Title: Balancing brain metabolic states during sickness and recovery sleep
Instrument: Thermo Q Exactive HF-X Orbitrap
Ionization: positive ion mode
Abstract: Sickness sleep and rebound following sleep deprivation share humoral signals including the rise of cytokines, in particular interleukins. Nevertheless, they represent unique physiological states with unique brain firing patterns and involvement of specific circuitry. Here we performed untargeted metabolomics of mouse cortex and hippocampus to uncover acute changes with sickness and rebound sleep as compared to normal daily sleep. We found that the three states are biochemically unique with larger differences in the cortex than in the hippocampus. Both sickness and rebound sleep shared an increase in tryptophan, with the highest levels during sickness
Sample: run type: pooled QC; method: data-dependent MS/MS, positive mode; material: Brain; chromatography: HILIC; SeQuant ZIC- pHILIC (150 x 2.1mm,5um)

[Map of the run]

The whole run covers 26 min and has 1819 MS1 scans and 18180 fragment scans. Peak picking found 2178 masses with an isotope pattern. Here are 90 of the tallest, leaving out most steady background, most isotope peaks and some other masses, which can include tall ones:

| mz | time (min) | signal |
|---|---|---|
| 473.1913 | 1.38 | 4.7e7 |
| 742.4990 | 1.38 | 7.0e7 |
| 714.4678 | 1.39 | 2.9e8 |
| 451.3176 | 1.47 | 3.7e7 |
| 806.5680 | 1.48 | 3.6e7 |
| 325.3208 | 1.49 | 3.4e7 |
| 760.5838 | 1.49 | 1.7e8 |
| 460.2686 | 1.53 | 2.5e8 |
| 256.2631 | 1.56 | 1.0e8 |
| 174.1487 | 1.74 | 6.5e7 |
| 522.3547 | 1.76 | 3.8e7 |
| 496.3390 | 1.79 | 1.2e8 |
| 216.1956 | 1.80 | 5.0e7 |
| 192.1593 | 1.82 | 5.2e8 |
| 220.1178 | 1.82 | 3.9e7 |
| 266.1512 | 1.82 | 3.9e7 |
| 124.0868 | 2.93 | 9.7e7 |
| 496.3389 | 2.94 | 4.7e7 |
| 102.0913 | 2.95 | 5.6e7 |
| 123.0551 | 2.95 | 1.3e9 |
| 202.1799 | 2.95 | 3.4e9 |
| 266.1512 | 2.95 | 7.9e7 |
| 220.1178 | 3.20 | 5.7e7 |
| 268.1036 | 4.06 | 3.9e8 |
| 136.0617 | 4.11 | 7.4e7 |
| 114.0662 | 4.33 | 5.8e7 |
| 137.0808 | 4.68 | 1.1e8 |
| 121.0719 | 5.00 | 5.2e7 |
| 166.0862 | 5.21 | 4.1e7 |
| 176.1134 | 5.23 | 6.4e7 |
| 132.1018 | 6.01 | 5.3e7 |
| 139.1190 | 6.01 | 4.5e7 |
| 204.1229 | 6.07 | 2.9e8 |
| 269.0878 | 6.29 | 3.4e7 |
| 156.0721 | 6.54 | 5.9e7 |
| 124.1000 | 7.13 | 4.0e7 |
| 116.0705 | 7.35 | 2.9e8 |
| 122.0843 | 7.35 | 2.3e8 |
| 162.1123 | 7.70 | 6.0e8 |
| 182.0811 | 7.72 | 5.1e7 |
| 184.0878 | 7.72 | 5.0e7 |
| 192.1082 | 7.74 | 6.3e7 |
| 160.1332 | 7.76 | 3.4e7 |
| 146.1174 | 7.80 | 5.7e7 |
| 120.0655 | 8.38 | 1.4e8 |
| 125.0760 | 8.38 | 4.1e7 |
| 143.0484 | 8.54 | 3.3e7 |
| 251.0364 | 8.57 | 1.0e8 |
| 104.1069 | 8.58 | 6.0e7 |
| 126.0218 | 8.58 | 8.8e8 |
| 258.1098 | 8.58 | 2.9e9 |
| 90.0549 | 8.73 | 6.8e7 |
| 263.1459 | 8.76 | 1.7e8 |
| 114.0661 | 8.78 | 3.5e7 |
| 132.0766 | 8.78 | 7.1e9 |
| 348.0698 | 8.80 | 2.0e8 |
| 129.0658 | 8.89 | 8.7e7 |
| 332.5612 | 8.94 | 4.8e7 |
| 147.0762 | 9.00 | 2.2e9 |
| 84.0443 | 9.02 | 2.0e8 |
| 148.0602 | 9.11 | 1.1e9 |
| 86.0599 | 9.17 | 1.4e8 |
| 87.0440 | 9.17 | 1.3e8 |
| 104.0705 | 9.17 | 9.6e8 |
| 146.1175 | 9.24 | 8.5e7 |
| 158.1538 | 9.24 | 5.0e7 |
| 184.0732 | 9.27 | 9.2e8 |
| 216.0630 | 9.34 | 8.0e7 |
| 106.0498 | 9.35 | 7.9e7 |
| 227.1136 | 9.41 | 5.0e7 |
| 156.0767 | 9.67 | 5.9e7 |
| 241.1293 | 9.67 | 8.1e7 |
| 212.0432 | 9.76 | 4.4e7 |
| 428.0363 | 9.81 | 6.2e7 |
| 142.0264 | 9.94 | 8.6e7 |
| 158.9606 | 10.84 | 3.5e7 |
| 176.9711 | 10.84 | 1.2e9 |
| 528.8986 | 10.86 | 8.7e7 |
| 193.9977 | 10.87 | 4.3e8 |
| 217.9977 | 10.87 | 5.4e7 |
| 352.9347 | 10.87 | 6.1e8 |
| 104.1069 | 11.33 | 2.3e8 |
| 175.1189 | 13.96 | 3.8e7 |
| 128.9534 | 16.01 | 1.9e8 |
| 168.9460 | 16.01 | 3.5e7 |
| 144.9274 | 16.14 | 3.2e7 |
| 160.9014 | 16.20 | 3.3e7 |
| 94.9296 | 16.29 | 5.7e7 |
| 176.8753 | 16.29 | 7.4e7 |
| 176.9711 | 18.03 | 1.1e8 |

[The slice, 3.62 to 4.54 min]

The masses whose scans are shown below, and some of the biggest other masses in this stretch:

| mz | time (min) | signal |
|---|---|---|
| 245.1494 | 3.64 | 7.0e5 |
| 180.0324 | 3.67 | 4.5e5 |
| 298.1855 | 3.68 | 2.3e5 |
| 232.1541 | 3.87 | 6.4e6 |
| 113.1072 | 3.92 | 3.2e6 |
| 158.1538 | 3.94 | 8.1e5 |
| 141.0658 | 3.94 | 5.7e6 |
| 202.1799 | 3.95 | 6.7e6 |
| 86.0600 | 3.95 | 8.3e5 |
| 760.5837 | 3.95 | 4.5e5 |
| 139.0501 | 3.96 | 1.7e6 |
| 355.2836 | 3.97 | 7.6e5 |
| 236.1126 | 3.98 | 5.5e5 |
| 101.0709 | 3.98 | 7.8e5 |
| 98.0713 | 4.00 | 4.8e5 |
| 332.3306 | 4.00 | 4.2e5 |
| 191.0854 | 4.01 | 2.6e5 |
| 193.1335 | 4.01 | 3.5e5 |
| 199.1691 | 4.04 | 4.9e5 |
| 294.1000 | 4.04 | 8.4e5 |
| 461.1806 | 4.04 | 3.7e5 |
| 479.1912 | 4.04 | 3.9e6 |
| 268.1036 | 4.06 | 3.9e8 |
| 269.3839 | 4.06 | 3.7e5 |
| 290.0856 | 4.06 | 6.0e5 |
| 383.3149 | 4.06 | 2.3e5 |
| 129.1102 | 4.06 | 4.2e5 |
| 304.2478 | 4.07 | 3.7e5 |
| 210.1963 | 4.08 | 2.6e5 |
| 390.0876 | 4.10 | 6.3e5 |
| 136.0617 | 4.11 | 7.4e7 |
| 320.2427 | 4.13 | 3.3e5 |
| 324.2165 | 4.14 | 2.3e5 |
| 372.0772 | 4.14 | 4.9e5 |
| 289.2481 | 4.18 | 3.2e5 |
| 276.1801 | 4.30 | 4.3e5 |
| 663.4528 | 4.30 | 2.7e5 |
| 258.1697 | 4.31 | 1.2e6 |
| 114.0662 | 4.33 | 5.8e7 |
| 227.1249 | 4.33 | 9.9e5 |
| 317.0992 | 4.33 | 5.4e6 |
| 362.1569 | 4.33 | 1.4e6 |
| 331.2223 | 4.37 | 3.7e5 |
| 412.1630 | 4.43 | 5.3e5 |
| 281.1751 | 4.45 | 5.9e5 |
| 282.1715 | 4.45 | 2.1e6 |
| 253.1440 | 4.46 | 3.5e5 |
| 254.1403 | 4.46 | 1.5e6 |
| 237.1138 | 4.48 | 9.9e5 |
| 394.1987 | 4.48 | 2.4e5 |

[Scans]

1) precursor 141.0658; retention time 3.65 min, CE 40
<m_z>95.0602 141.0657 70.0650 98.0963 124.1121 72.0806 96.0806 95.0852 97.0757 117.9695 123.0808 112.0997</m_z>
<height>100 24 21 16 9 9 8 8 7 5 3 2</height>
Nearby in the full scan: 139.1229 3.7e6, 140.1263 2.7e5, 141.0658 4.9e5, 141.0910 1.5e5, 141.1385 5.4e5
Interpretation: Ion C6H9N2O2+, likely [M+H]+ of C6H8N2O2; structure open. Confidence 0.96.
Structure candidates for C6H8N2O2 [M+H]+, most likely first: Methylimidazoleacetic acid, Cn1cnc(CC(=O)O)c1: 0.37; other: 0.63
Assigned peaks: 141.0657: C6H9N2O2+ precursor; 97.0757: C5H9N2+ (CO2 lost); 95.0602: C5H7N2+ (CH2O2 lost); 70.0650: C4H8N+ (C2HNO2 lost)

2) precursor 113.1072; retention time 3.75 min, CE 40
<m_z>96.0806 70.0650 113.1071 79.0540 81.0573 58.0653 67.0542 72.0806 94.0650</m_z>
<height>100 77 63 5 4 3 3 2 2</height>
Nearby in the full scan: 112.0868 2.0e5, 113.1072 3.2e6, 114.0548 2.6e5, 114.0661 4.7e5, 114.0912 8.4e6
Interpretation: Ion C6H13N2+, likely [M+H]+ of C6H12N2; structure open. Confidence 0.96.
Assigned peaks: 113.1071: C6H13N2+ precursor; 96.0806: C6H10N+ (NH3 lost); 70.0650: C4H8N+ (C2H5N lost)

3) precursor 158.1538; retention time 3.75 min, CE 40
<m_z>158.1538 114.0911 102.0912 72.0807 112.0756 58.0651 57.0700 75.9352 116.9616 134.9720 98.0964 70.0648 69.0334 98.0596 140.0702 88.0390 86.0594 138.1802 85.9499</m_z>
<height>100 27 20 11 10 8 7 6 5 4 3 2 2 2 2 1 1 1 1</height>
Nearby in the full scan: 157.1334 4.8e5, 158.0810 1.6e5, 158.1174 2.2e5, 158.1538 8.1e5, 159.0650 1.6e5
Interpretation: Ion C9H20NO+, likely [M+H]+ of C9H19NO; structure open. Confidence 0.88.
Assigned peaks: 158.1538: C9H20NO+ precursor; 114.0911: C6H12NO+ (C3H8 lost); 102.0912: C5H12NO+ (C4H8 lost); 98.0964: C6H12N+ (C3H8O lost); 86.0594: C4H8NO+ (C5H12 lost); 72.0807: C4H10N+ (C5H10O lost); 70.0648: C4H8N+ (C5H12O lost); 69.0334: C4H5O+; 58.0651: C3H8N+ (C6H12O lost); 57.0700: C4H9+ (C5H11NO lost)

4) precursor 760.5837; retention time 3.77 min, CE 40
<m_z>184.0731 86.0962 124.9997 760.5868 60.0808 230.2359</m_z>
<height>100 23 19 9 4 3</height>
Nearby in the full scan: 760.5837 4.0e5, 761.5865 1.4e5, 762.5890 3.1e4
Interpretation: Level 3: PC 34:1 | C42H82NO8P | [M+H]+.
Assigned peaks: 760.5868: C42H83NO8P+ precursor; 184.0731: C5H15NO4P+; 124.9997: C2H6O4P+; 86.0962: C5H12N+; 60.0808: C3H10N+

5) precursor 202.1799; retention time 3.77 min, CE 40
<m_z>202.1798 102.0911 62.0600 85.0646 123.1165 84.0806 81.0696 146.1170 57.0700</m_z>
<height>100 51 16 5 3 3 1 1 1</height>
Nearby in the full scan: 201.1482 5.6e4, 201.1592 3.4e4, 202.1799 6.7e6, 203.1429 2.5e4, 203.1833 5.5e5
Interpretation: [M+H]+ of 4-Hydroxy-1-(2-hydroxyethyl)-2,2,6,6-tetramethylpiperidine (C11H23NO2); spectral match. CC1(C)CC(O)CC(C)(C)N1CCO.
Assigned peaks: 202.1798: C11H24NO2+ precursor; 146.1170: C7H16NO2+ (C4H8 lost); 123.1165: C9H15+; 102.0911: C5H12NO+ (C6H12O lost); 85.0646: C5H9O+ (C6H15NO lost); 84.0806: C5H10N+ tetrahydropyridinium (piperidine type); 81.0696: C6H9+; 62.0600: C2H8NO+ (C9H16O lost)

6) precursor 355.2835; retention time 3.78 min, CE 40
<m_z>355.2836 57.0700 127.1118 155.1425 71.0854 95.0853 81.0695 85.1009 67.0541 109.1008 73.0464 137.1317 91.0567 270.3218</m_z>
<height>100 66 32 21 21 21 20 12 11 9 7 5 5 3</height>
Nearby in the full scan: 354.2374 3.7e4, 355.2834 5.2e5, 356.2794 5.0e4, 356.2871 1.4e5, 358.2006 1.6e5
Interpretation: Composition C21H39O4+; not identified further. Possibly formed in the source. Confidence 0.98.
Assigned peaks: 355.2836: C21H39O4+ precursor; 155.1425: C10H19O+; 137.1317: C10H17+; 127.1118: C8H15O+; 109.1008: C8H13+; 95.0853: C7H11+; 85.1009: C6H13+; 81.0695: C6H9+; 71.0854: C5H11+; 67.0541: C5H7+; 57.0700: C4H9+

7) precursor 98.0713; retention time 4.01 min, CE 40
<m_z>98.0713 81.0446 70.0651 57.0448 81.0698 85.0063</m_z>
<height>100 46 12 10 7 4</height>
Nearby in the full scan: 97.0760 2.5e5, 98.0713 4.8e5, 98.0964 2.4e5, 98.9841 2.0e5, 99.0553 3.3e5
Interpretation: Ion C4H8N3+, likely [M+H]+ of C4H7N3; structure open. Confidence 0.97.
Assigned peaks: 98.0713: C4H8N3+ precursor; 81.0446: C4H5N2+ (NH3 lost); 57.0448: C2H5N2+ (C2H3N lost)

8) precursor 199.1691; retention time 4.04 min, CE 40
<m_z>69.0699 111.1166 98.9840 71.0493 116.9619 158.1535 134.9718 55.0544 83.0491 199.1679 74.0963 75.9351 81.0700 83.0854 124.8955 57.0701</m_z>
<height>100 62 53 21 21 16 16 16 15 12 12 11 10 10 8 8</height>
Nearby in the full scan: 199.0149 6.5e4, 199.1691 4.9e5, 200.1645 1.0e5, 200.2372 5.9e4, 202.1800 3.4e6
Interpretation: Composition C12H23O2+; not identified further. Confidence 1.00.
Assigned peaks: 199.1679: C12H23O2+ precursor; 111.1166: C8H15+ (C4H8O2 lost); 83.0854: C6H11+ (C6H12O2 lost); 83.0491: C5H7O+ (C7H16O lost); 81.0700: C6H9+ (C6H14O2 lost); 71.0493: C4H7O+ (C8H16O lost); 69.0699: C5H9+ (C7H14O2 lost); 57.0701: C4H9+ (C8H14O2 lost); 55.0544: C4H7+ (C8H16O2 lost)

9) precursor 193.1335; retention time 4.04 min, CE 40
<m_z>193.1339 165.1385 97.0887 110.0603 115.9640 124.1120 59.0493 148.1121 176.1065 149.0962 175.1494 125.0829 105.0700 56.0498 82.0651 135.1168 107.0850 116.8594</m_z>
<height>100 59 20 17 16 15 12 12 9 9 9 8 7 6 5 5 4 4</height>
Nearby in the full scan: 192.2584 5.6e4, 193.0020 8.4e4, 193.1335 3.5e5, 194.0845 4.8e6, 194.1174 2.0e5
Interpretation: Composition C11H17N2O+; not identified further. Confidence 0.94.
Assigned peaks: 193.1339: C11H17N2O+ precursor; 176.1065: C11H14NO+ (NH3 lost); 165.1385: C10H17N2+ (CO lost); 149.0962: C10H13O+ (CH4N2 lost); 148.1121: C10H14N+ (CH3NO lost); 135.1168: C10H15+ (CH2N2O lost); 124.1120: C8H14N+ (C3H3NO lost); 110.0603: C6H8NO+ (C5H9N lost); 107.0850: C8H11+ (C3H6N2O lost); 105.0700: C8H9+ (C3H8N2O lost); 82.0651: C5H8N+ (C6H9NO lost); 59.0493: C3H7O+ (C8H10N2 lost); 56.0498: C3H6N+ (C8H11NO lost)

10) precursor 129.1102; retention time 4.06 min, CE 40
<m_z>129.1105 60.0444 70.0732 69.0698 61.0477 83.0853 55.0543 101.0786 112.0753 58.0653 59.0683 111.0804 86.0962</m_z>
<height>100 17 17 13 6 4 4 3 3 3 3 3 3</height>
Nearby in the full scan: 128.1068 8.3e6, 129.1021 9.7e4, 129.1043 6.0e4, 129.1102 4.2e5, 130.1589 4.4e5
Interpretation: Composition C7H14NO+; not identified further. What was isolated is the M+1 isotope of that ion. Confidence 0.98. The spectrum may be mixed.

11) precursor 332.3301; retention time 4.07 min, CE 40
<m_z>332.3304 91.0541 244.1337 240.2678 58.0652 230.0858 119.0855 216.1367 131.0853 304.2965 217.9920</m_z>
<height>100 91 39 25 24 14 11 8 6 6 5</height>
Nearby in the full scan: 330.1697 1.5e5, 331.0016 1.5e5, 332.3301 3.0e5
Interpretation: [M]+ of C23H42N: Benzyl-dimethyl-tetradecylammonium, CCCCCCCCCCCCCC[N+](C)(C)Cc1ccccc1, or an isomer much like it. Confidence 0.91.
Assigned peaks: 332.3304: C23H42N+ precursor; 240.2678: C16H34N+ (C7H8 lost); 131.0853: C10H11+; 119.0855: C9H11+; 91.0541: C7H7+; 58.0652: C3H8N+

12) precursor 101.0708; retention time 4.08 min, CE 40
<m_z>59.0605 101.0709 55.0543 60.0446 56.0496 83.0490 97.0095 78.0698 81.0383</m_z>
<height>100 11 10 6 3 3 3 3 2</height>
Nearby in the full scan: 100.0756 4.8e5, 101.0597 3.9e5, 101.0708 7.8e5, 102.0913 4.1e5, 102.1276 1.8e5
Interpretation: Ion C4H9N2O+, likely [M+H]+ of C4H8N2O; structure open. Confidence 0.89.
Structure candidates for C4H8N2O [M+H]+, most likely first: CC(=O)N(C)C=N (in silico): 0.20; other: 0.80
Assigned peaks: 101.0709: C4H9N2O+ precursor; 60.0446: C2H6NO+ (C2H3N lost); 59.0605: C2H7N2+ (C2H2O lost)

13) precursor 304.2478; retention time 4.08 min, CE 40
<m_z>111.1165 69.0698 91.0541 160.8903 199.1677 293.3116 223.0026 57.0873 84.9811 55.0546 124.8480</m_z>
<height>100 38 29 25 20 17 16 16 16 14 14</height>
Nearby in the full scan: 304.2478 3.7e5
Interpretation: Likely 2,2,4-Trimethyl-1,3-pentadienol diisobutyrate, CC(C)C(=O)OCC(C)(C)C(OC(=O)C(C)C)C(C)C (C16H30O4, [M+NH4]+). This scan alone may not settle the call. Confidence 0.84.
Structure candidates for C16H30O4 [M+NH4]+, most likely first: 2,2,4-Trimethyl-1,3-pentadienol diisobutyrate, CC(C)C(=O)OCC(C)(C)C(OC(=O)C(C)C)C(C)C: 0.84; other: 0.16
Assigned peaks: 111.1165: C8H15+ (C8H19NO4 lost); 91.0541: C7H7+; 69.0698: C5H9+; 55.0546: C4H7+

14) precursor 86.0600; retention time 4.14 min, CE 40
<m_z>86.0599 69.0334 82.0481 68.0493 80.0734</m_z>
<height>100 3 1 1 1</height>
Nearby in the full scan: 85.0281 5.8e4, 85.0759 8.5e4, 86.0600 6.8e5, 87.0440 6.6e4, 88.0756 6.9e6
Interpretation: Composition C4H8NO+; not identified further. Possibly formed in the source. Confidence 1.00.
Assigned peaks: 86.0599: C4H8NO+ precursor; 69.0334: C4H5O+ (NH3 lost); 68.0493: C4H6N+ (H2O lost)

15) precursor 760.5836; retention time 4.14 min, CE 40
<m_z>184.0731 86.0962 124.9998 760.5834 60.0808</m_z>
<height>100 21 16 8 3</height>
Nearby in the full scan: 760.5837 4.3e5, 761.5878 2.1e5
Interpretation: [M+H]+ of PC 34:1, C42H82NO8P (rule-based lipid annotation).
Assigned peaks: 760.5834: C42H83NO8P+ precursor; 184.0731: C5H15NO4P+; 124.9998: C2H6O4P+; 86.0962: C5H12N+

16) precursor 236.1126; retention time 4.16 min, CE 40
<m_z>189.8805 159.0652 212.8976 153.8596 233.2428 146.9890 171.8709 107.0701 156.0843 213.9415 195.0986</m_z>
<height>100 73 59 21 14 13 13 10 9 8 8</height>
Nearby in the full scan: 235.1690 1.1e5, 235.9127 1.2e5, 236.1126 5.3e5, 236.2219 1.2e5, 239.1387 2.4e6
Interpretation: Composition C9H18NO6+; not identified further. Some main peaks are unassigned, so the spectrum may be mixed.

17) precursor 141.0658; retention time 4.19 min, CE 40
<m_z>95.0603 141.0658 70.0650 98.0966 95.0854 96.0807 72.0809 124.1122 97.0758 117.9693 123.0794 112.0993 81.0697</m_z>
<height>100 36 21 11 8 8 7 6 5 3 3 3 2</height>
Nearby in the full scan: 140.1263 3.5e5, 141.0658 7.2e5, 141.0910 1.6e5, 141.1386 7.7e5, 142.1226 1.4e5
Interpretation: Ion C6H9N2O2+, likely [M+H]+ of C6H8N2O2; structure open. Confidence 1.00.
Assigned peaks: 141.0658: C6H9N2O2+ precursor; 97.0758: C5H9N2+ (CO2 lost); 95.0603: C5H7N2+ (CH2O2 lost); 70.0650: C4H8N+ (C2HNO2 lost)

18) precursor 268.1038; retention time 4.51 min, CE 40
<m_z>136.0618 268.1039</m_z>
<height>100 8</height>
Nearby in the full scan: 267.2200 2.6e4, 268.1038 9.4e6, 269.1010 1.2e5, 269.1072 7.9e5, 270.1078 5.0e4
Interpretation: Composition C10H14N5O4+; not identified further. This scan alone may not settle the call. Confidence 0.95.
Structure candidates for C10H13N5O4 [M+H]+, most likely first: Adenosine, Nc1ncnc2c1ncn2C1OC(CO)C(O)C1O: 0.24; 2-(6-aminopurin-9-yl)-5-methoxyoxolane-3,4-diol, COC1OC(n2cnc3c(N)ncnc32)C(O)C1O: 0.05; 2-(hydroxymethyl)-5-(2-imino-1H-purin-9-yl)oxolane-3,4-diol, N=c1nc2c(c[nH]1)ncn2C1OC(CO)C(O)C1O: 0.05; other: 0.66
Assigned peaks: 268.1039: C10H14N5O4+ precursor; 136.0618: C5H6N5+ (C5H8O4 lost)

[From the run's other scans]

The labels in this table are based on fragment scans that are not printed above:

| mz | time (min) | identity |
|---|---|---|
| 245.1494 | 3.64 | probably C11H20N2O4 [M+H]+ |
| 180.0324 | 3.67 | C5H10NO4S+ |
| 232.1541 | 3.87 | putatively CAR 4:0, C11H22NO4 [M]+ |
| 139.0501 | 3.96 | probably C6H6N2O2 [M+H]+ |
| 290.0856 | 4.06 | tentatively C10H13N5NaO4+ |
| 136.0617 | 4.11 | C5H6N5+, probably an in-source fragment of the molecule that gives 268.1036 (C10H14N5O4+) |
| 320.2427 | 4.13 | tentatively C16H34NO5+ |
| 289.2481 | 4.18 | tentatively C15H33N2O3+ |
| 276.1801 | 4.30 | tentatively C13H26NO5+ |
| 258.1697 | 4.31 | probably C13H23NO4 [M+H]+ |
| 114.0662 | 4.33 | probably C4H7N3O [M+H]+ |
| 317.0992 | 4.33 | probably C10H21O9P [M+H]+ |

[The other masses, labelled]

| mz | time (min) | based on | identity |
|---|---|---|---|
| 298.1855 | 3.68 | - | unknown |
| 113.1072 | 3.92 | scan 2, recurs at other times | probably C6H12N2 [M+H]+ (perhaps background, or a peak's tail) |
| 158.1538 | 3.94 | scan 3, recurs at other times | probably C9H19NO [M+H]+ (perhaps background, or a peak's tail) |
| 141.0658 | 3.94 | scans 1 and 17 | probably C6H8N2O2 [M+H]+ |
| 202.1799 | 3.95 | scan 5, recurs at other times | putatively 4-Hydroxy-1-(2-hydroxyethyl)-2,2,6,6-tetramethylpiperidine, C11H23NO2 [M+H]+, usually a lab contaminant (perhaps background, or a peak's tail) |
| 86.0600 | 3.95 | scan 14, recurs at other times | C4H8NO+ (perhaps background, or a peak's tail) |
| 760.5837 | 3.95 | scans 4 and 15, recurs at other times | PC 34:1, C42H82NO8P [M+H]+ (perhaps background, or a peak's tail) |
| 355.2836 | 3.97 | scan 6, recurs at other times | C21H39O4+ (perhaps background, or a peak's tail) |
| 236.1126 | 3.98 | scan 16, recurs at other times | probably C9H18NO6+ (the spectrum may be mixed) (perhaps background, or a peak's tail) |
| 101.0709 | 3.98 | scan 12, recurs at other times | probably C4H8N2O [M+H]+ (perhaps background, or a peak's tail) |
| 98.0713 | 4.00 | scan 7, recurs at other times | probably C4H7N3 [M+H]+ (perhaps background, or a peak's tail) |
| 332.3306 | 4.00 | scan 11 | Benzyl-dimethyl-tetradecylammonium or an isomer, C23H42N [M]+, usually a lab contaminant |
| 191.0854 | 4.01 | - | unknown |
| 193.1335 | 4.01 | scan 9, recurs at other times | C11H17N2O+ (perhaps background, or a peak's tail) |
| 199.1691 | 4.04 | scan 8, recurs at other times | C12H23O2+ (perhaps background, or a peak's tail) |
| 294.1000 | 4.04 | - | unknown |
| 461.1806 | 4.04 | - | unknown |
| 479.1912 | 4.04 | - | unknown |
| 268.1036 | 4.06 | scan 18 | probably C10H14N5O4+ |
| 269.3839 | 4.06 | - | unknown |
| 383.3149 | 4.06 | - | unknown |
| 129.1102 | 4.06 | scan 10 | perhaps an isotope peak of C7H14NO+ |
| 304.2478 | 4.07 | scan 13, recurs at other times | likely 2,2,4-Trimethyl-1,3-pentadienol diisobutyrate, C16H30O4 [M+NH4]+, usually a lab contaminant (perhaps background, or a peak's tail) |
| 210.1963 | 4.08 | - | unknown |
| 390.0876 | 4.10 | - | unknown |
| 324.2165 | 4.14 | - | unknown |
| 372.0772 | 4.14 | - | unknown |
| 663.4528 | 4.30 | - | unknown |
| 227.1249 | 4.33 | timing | probably [2M+H]+ of the molecule that gives 114.0662 (C4H7N3O) |
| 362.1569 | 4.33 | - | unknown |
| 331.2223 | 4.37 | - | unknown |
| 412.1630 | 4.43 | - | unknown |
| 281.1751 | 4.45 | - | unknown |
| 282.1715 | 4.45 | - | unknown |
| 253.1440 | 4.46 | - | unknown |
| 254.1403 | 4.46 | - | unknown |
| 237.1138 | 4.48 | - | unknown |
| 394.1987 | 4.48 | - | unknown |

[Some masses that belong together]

- At 4.33 min, 2 masses probably come from one molecule, C4H7N3O: 114.0662 [M+H]+ and 227.1249 [2M+H]+.